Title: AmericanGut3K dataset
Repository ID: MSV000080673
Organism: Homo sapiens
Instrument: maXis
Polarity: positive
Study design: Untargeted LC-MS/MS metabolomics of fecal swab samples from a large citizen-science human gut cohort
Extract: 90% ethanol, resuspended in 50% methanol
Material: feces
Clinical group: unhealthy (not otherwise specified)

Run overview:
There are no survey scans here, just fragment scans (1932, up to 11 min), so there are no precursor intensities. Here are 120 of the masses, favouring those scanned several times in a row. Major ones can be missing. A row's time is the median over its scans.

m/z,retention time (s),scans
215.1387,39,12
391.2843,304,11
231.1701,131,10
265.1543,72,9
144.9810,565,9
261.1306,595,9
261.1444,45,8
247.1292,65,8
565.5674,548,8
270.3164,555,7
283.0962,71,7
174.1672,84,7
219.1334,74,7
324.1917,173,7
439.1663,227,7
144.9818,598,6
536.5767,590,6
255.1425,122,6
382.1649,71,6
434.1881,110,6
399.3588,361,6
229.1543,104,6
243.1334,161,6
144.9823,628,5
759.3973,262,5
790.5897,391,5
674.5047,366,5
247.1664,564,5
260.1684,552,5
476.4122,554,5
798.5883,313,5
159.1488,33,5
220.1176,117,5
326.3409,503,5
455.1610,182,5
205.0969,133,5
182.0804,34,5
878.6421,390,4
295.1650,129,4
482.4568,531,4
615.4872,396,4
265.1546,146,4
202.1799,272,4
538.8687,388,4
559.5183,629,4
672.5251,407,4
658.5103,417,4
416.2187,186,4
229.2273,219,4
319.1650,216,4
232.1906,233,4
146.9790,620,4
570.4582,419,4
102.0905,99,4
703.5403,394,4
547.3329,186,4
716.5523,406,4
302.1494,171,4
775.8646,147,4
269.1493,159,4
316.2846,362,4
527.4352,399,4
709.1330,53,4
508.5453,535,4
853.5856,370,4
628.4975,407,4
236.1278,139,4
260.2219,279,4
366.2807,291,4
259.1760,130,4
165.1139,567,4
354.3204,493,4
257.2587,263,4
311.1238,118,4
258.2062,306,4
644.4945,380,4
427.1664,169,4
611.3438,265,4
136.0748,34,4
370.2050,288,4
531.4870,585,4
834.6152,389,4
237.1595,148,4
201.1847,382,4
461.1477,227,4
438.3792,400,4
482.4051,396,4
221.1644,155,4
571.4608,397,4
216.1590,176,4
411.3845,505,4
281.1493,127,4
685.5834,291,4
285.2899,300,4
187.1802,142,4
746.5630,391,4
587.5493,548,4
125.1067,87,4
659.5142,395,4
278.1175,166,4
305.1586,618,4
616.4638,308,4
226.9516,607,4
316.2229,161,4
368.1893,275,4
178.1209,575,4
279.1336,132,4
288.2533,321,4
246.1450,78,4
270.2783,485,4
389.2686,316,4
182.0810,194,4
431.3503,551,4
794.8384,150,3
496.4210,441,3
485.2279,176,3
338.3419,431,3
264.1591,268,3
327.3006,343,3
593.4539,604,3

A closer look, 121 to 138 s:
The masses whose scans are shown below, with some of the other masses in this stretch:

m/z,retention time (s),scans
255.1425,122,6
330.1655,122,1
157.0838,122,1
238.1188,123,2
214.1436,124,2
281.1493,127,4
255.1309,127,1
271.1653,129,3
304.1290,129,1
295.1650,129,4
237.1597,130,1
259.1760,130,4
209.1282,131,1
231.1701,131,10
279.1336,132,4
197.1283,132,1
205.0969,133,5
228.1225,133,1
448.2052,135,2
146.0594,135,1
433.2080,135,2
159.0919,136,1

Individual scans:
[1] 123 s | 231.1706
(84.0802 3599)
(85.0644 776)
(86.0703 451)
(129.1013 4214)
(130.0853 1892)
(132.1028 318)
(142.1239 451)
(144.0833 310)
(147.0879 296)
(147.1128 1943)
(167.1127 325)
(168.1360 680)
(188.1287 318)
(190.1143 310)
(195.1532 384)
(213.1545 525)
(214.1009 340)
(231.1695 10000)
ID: Tentatively ValylIsoleucine, CCC(C)C(NC(=O)C(N)C(C)C)C(=O)O or a related isomer (C11H22N2O3, [M+H]+). A better scan would help confirm this. Estimated probability 0.69.
Peaks:
84.0802: C5H10N+
85.0644: C5H9O+
129.1013: C6H13N2O+
130.0853: C6H12NO2+
147.1128: C6H15N2O2+
231.1695: C11H23N2O3+ precursor

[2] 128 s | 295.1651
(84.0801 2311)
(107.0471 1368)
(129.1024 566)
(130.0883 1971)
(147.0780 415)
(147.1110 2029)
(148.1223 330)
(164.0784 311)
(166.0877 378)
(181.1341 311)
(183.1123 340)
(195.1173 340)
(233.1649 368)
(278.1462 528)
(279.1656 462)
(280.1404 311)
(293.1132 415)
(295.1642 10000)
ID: Likely formula C15H22N2O4 ([M+H]+, ion C15H23N2O4+).

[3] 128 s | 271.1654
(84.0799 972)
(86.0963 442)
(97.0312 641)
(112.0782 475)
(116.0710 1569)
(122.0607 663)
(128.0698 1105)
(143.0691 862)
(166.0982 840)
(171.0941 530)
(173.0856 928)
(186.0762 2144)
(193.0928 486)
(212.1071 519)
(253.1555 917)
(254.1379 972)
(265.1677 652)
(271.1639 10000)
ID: Ion formula probably C13H23N2O4+.

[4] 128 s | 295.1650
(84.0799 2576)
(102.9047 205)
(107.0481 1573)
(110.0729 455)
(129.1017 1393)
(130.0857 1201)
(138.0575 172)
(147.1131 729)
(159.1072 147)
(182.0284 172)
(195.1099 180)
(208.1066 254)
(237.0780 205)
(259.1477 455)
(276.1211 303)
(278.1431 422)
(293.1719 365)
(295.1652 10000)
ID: Likely formula C15H22N2O4 ([M+H]+, ion C15H23N2O4+). Estimated probability 0.84. Likely class: Carboxylic acids and derivatives.
Peaks:
84.0799: C5H10N+
107.0481: C7H7O+
129.1017: C6H13N2O+
130.0857: C6H12NO2+
147.1131: C6H15N2O2+
295.1652: C15H23N2O4+ precursor
Ranked candidates for C15H22N2O4 [M+H]+:
0.13 NCCCCC(NC(=O)CCc1ccc(O)cc1)C(=O)O (in silico)
0.05 NC(CCCCNC(=O)CCc1ccc(O)cc1)C(=O)O (in silico)
0.82 something else

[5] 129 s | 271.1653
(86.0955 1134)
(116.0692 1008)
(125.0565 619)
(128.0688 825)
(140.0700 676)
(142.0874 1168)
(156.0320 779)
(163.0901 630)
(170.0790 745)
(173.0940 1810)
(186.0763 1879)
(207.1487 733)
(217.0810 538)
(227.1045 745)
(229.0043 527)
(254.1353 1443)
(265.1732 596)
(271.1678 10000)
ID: Losses from the precursor: CH2O2 + H2O to 207.1487. Small ions: 86.0955 C5H12N+. Possible markers: 86.0955 (leucine or isoleucine immonium).

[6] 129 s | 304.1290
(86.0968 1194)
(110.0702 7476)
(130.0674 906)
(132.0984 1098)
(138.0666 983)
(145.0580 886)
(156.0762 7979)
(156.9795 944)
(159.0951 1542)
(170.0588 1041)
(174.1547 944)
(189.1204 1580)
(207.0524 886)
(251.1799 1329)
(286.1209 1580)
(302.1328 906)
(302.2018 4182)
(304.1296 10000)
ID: Likely formula C15H17N3O4 ([M+H]+, ion C15H18N3O4+). Estimated probability 0.82. Likely class: Carboxylic acids and derivatives.
Peaks:
86.0968: C5H12N+
110.0702: C5H8N3+
138.0666: C6H8N3O+
156.0762: C6H10N3O2+
170.0588: C11H8NO+
207.0524: C10H9NO4+•
304.1296: C15H18N3O4+ precursor

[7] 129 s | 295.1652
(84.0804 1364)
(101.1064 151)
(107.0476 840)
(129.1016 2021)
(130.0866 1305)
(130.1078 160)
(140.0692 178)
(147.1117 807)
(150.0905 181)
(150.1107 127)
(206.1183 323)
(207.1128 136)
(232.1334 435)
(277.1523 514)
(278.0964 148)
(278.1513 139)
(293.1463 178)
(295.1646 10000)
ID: Likely formula C15H22N2O4 ([M+H]+, ion C15H23N2O4+). Estimated probability 0.86.
Peaks:
84.0804: C5H10N+
101.1064: C5H13N2+
129.1016: C6H13N2O+
130.0866: C6H12NO2+
140.0692: C7H10NO2+
147.1117: C6H15N2O2+
150.0905: C9H12NO+
207.1128: C11H15N2O2+
232.1334: C14H18NO2+
277.1523: C15H21N2O3+
295.1646: C15H23N2O4+ precursor
Ranked candidates for C15H22N2O4 [M+H]+:
0.13 NCCCCC(NC(=O)CCc1ccc(O)cc1)C(=O)O (in silico)
0.05 NC(CCCCNC(=O)CCc1ccc(O)cc1)C(=O)O (in silico)
0.82 something else

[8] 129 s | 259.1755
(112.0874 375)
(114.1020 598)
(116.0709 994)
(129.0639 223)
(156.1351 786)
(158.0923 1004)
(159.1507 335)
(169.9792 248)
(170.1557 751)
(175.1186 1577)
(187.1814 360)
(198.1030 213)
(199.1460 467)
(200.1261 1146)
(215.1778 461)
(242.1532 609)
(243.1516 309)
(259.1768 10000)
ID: Likely formula C11H22N4O3 ([M+H]+, ion C11H23N4O3+).

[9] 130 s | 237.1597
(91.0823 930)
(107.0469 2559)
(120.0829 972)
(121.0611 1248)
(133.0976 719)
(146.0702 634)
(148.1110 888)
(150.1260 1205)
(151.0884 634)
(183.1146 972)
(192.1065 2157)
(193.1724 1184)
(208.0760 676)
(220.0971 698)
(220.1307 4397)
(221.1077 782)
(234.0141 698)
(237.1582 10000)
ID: Ion formula probably C13H21N2O2+.

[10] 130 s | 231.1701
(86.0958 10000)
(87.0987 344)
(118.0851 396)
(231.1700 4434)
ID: Tentatively H-Ile-Val-OH, CCC(C)C(N)C(=O)NC(C(=O)O)C(C)C or a related isomer (C11H22N2O3, [M+H]+). Estimated probability 0.52. Likely class: Carboxylic acids and derivatives.
Peaks:
86.0958: C5H12N+
231.1700: C11H23N2O3+ precursor

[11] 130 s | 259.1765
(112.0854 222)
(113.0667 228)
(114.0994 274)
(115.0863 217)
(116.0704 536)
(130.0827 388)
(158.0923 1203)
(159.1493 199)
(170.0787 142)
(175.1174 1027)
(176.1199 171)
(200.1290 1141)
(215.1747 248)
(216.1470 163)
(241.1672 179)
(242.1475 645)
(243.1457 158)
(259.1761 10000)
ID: Likely formula C11H22N4O3 ([M+H]+, ion C11H23N4O3+).

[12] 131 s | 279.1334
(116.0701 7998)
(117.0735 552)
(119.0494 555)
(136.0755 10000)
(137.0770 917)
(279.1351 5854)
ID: [M+H]+ of tyrosyl-proline (C14H18N2O4); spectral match. NC(Cc1ccc(O)cc1)C(=O)N1CCCC1C(=O)O.
Peaks:
116.0701: C5H10NO2+ (piece *N1CCCC1C(=O)O)
119.0494: C8H7O+
136.0755: C8H10NO+ tyrosine immonium
279.1351: C14H19N2O4+ precursor

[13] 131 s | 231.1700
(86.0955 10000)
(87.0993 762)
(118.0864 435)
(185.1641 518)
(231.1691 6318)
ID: Tentatively H-Ile-Val-OH, CCC(C)C(N)C(=O)NC(C(=O)O)C(C)C or a related isomer (C11H22N2O3, [M+H]+). Estimated probability 0.51.
Peaks:
86.0955: C5H12N+
118.0864: C5H12NO2+
185.1641: C10H21N2O+
231.1691: C11H23N2O3+ precursor

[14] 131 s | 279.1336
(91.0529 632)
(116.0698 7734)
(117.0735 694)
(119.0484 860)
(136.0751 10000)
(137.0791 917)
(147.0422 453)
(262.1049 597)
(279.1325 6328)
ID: [M+H]+ of tyrosyl-proline (C14H18N2O4); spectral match. NC(Cc1ccc(O)cc1)C(=O)N1CCCC1C(=O)O Stereochemistry is not determined.
Peaks:
116.0698: C5H10NO2+ (piece *N1CCCC1C(=O)O)
119.0484: C8H7O+
136.0751: C8H10NO+ tyrosine immonium
279.1325: C14H19N2O4+ precursor

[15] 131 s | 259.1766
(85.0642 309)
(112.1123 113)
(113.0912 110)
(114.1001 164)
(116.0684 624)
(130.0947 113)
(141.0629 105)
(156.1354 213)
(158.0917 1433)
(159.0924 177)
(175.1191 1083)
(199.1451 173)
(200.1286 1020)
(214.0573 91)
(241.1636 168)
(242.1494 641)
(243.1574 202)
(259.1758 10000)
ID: Likely formula C11H22N4O3 ([M+H]+, ion C11H23N4O3+). Estimated probability 0.97. Likely class: Carboxylic acids and derivatives.
Peaks:
85.0642: C5H9O+
112.1123: C7H14N+
158.0917: C6H12N3O2+
175.1191: C6H15N4O2+
200.1286: C10H18NO3+
241.1636: C11H21N4O2+
242.1494: C11H20N3O3+
259.1758: C11H23N4O3+ precursor

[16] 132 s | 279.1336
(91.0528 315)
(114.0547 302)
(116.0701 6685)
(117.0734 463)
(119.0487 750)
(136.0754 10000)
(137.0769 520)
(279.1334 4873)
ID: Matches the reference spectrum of tyrosyl-proline. Formula C14H18N2O4, ion [M+H]+, structure NC(Cc1ccc(O)cc1)C(=O)N1CCCC1C(=O)O.
Peaks:
114.0547: C5H8NO2+ (piece *N1CCCC1C(=O)O)
116.0701: C5H10NO2+ (piece *N1CCCC1C(=O)O)
119.0487: C8H7O+
136.0754: C8H10NO+ tyrosine immonium
279.1334: C14H19N2O4+ precursor

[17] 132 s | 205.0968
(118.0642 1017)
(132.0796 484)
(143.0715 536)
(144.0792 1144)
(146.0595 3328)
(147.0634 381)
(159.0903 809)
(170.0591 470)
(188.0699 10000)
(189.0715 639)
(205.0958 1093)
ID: Tryptophan, C11H12N2O2, [M+H]+, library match (level 2). SMILES C(=O)(O)C(N)Cc1c[nH]c2ccccc12 Could also be O=C(O)CNCc1c[nH]c2ccccc12.
Peaks:
118.0642: C8H8N+
132.0796: C9H10N+
146.0595: C9H8NO+
159.0903: C10H11N2+
170.0591: C11H8NO+
188.0699: C11H10NO2+
205.0958: C11H13N2O2+ precursor

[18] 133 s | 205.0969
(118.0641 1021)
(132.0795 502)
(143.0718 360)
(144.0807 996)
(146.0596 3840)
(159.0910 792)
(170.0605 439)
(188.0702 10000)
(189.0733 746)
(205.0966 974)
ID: Putatively Tryptophan (C11H12N2O2, [M+H]+): NC(Cc1c[nH]c2ccccc12)C(=O)O The spectrum does not separate it from O=C(O)CNCc1c[nH]c2ccccc12.
Peaks:
118.0641: C8H8N+
132.0795: C9H10N+
144.0807: C10H10N+
146.0596: C9H8NO+
159.0910: C10H11N2+
170.0605: C11H8NO+
188.0702: C11H10NO2+
205.0966: C11H13N2O2+ precursor

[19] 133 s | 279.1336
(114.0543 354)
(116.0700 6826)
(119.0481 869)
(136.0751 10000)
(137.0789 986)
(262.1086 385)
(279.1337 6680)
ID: [M+H]+ of tyrosyl-proline (C14H18N2O4); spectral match. NC(Cc1ccc(O)cc1)C(=O)N1CCCC1C(=O)O.
Peaks:
114.0543: C5H8NO2+ (piece *N1CCCC1C(=O)O)
116.0700: C5H10NO2+ (piece *N1CCCC1C(=O)O)
119.0481: C8H7O+
136.0751: C8H10NO+ tyrosine immonium
279.1337: C14H19N2O4+ precursor

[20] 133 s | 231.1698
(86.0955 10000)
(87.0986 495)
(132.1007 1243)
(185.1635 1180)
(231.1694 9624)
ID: Tentatively H-Ile-Val-OH, CCC(C)C(N)C(=O)NC(C(=O)O)C(C)C or a related isomer (C11H22N2O3, [M+H]+). Estimated probability 0.55.
Peaks:
86.0955: C5H12N+
132.1007: C6H14NO2+
185.1635: C10H21N2O+
231.1694: C11H23N2O3+ precursor
Ranked candidates for C11H22N2O3 [M+H]+:
0.50 H-Ile-Val-OH, CCC(C)C(N)C(=O)NC(C(=O)O)C(C)C
0.06 Leucylvaline, CC(C)CC(N)C(=O)NC(C(=O)O)C(C)C
0.44 something else

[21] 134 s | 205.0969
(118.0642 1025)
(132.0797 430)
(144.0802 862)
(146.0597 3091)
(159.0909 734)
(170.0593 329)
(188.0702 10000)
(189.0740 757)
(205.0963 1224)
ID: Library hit: Tryptophan; C11H12N2O2; [M+H]+; NC(Cc1c[nH]c2ccccc12)C(=O)O. Ambiguous: O=C(O)CNCc1c[nH]c2ccccc12 fits too.
Peaks:
118.0642: C8H8N+
132.0797: C9H10N+
144.0802: C10H10N+
146.0597: C9H8NO+
159.0909: C10H11N2+
170.0593: C11H8NO+
188.0702: C11H10NO2+
205.0963: C11H13N2O2+ precursor

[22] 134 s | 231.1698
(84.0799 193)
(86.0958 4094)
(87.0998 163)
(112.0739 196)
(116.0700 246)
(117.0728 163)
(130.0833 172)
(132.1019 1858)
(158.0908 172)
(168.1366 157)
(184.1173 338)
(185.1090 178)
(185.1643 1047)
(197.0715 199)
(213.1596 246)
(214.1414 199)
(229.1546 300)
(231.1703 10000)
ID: Likely formula C11H22N2O3 ([M+H]+, ion C11H23N2O3+). Estimated probability 0.95.
Peaks:
84.0799: C5H10N+
86.0958: C5H12N+
116.0700: C5H10NO2+
132.1019: C6H14NO2+
185.1643: C10H21N2O+
213.1596: C11H21N2O2+
231.1703: C11H23N2O3+ precursor
Ranked candidates for C11H22N2O3 [M+H]+:
0.07 Valylleucine, CC(C)CC(NC(=O)C(N)C(C)C)C(=O)O
0.07 ValylIsoleucine, CCC(C)C(NC(=O)C(N)C(C)C)C(=O)O
0.05 Leucylvaline, CC(C)CC(N)C(=O)NC(C(=O)O)C(C)C
0.03 CCCCNCC(=O)NC(C(=O)O)C(C)C
0.03 2-(5-aminopentanoylamino)-4-methylpentanoic acid, CC(C)CC(NC(=O)CCCCN)C(=O)O
0.75 something else

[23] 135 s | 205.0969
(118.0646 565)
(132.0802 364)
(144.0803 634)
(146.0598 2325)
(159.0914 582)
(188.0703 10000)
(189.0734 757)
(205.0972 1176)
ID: [M+H]+, C11H12N2O2, NC(Cc1c[nH]c2ccccc12)C(=O)O, Tryptophan [level 2] The isomer O=C(O)CNCc1c[nH]c2ccccc12 fits about as well.
Peaks:
118.0646: C8H8N+
132.0802: C9H10N+
144.0803: C10H10N+
146.0598: C9H8NO+
159.0914: C10H11N2+
188.0703: C11H10NO2+
205.0972: C11H13N2O2+ precursor

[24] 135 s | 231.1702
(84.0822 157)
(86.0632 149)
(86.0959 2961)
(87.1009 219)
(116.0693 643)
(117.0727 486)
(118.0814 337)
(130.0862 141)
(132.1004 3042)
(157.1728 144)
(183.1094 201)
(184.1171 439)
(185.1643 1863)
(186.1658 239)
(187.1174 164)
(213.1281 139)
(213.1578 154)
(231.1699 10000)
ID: Likely formula C11H22N2O3 ([M+H]+, ion C11H23N2O3+). A better scan would help confirm this. Estimated probability 0.93.
Peaks:
86.0959: C5H12N+
116.0693: C5H10NO2+
130.0862: C6H12NO2+
185.1643: C10H21N2O+
213.1578: C11H21N2O2+
231.1699: C11H23N2O3+ precursor

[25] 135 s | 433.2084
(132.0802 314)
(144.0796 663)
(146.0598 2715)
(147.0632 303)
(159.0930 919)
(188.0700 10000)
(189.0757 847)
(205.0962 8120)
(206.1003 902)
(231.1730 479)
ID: Likely formula C21H28N4O6 ([M+H]+, ion C21H29N4O6+). Estimated probability 0.97.
Peaks:
144.0796: C10H10N+
146.0598: C9H8NO+
188.0700: C11H10NO2+
205.0962: C11H13N2O2+
231.1730: C16H23O+

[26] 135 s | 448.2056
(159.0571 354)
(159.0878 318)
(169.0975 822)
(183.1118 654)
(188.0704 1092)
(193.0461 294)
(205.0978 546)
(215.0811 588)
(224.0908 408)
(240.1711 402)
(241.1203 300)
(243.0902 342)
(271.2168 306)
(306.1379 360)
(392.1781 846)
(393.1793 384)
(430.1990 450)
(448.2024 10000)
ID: Tentative formulas, best first: C23H28F2N3O4+, score 0.15; C20H31N3NaO7+, score 0.13.

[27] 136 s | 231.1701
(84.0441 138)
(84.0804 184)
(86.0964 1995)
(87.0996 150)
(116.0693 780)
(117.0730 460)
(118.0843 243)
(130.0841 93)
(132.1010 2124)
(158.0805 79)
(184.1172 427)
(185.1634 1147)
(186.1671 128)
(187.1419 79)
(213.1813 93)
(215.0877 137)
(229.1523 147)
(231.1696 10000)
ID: Tentatively ValylIsoleucine, CCC(C)C(NC(=O)C(N)C(C)C)C(=O)O or a related isomer (C11H22N2O3, [M+H]+). Estimated probability 0.50.
Peaks:
84.0441: C4H6NO+
84.0804: C5H10N+
86.0964: C5H12N+
116.0693: C5H10NO2+
132.1010: C6H14NO2+
185.1634: C10H21N2O+
231.1696: C11H23N2O3+ precursor
Ranked candidates for C11H22N2O3 [M+H]+:
0.07 Valylleucine, CC(C)CC(NC(=O)C(N)C(C)C)C(=O)O
0.07 ValylIsoleucine, CCC(C)C(NC(=O)C(N)C(C)C)C(=O)O
0.05 Leucylvaline, CC(C)CC(N)C(=O)NC(C(=O)O)C(C)C
0.03 CCCCNCC(=O)NC(C(=O)O)C(C)C
0.03 2-(5-aminopentanoylamino)-4-methylpentanoic acid, CC(C)CC(NC(=O)CCCCN)C(=O)O
0.75 something else

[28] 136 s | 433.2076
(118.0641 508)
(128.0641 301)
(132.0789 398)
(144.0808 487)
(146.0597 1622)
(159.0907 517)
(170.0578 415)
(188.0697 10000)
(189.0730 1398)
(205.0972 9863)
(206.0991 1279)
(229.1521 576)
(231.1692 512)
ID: Likely formula C21H28N4O6 ([M+H]+, ion C21H29N4O6+). Estimated probability 0.95.
Peaks:
118.0641: C8H8N+
144.0808: C10H10N+
146.0597: C9H8NO+
159.0907: C10H11N2+
188.0697: C11H10NO2+
205.0972: C11H13N2O2+
231.1692: C11H23N2O3+

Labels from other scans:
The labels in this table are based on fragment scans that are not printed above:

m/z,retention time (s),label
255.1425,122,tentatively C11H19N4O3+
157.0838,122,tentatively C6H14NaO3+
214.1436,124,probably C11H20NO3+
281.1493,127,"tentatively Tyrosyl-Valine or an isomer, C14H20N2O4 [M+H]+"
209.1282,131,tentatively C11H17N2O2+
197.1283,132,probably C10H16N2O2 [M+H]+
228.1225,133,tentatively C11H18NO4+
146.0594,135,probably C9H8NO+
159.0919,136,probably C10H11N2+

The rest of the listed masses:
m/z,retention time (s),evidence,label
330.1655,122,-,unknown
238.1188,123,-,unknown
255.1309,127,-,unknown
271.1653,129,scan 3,tentatively C13H23N2O4+
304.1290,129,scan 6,probably C15H17N3O4 [M+H]+
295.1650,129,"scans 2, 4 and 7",probably C15H22N2O4 [M+H]+
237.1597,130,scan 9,tentatively C13H21N2O2+
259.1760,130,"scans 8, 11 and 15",probably C11H22N4O3 [M+H]+
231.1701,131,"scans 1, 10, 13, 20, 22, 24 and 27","tentatively ValylIsoleucine or an isomer, C11H22N2O3 [M+H]+"
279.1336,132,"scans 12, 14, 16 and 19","putatively tyrosyl-proline, C14H18N2O4 [M+H]+"
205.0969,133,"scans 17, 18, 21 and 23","putatively Tryptophan or an isomer, C11H12N2O2 [M+H]+"
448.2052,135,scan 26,unknown
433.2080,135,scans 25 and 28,probably C21H28N4O6 [M+H]+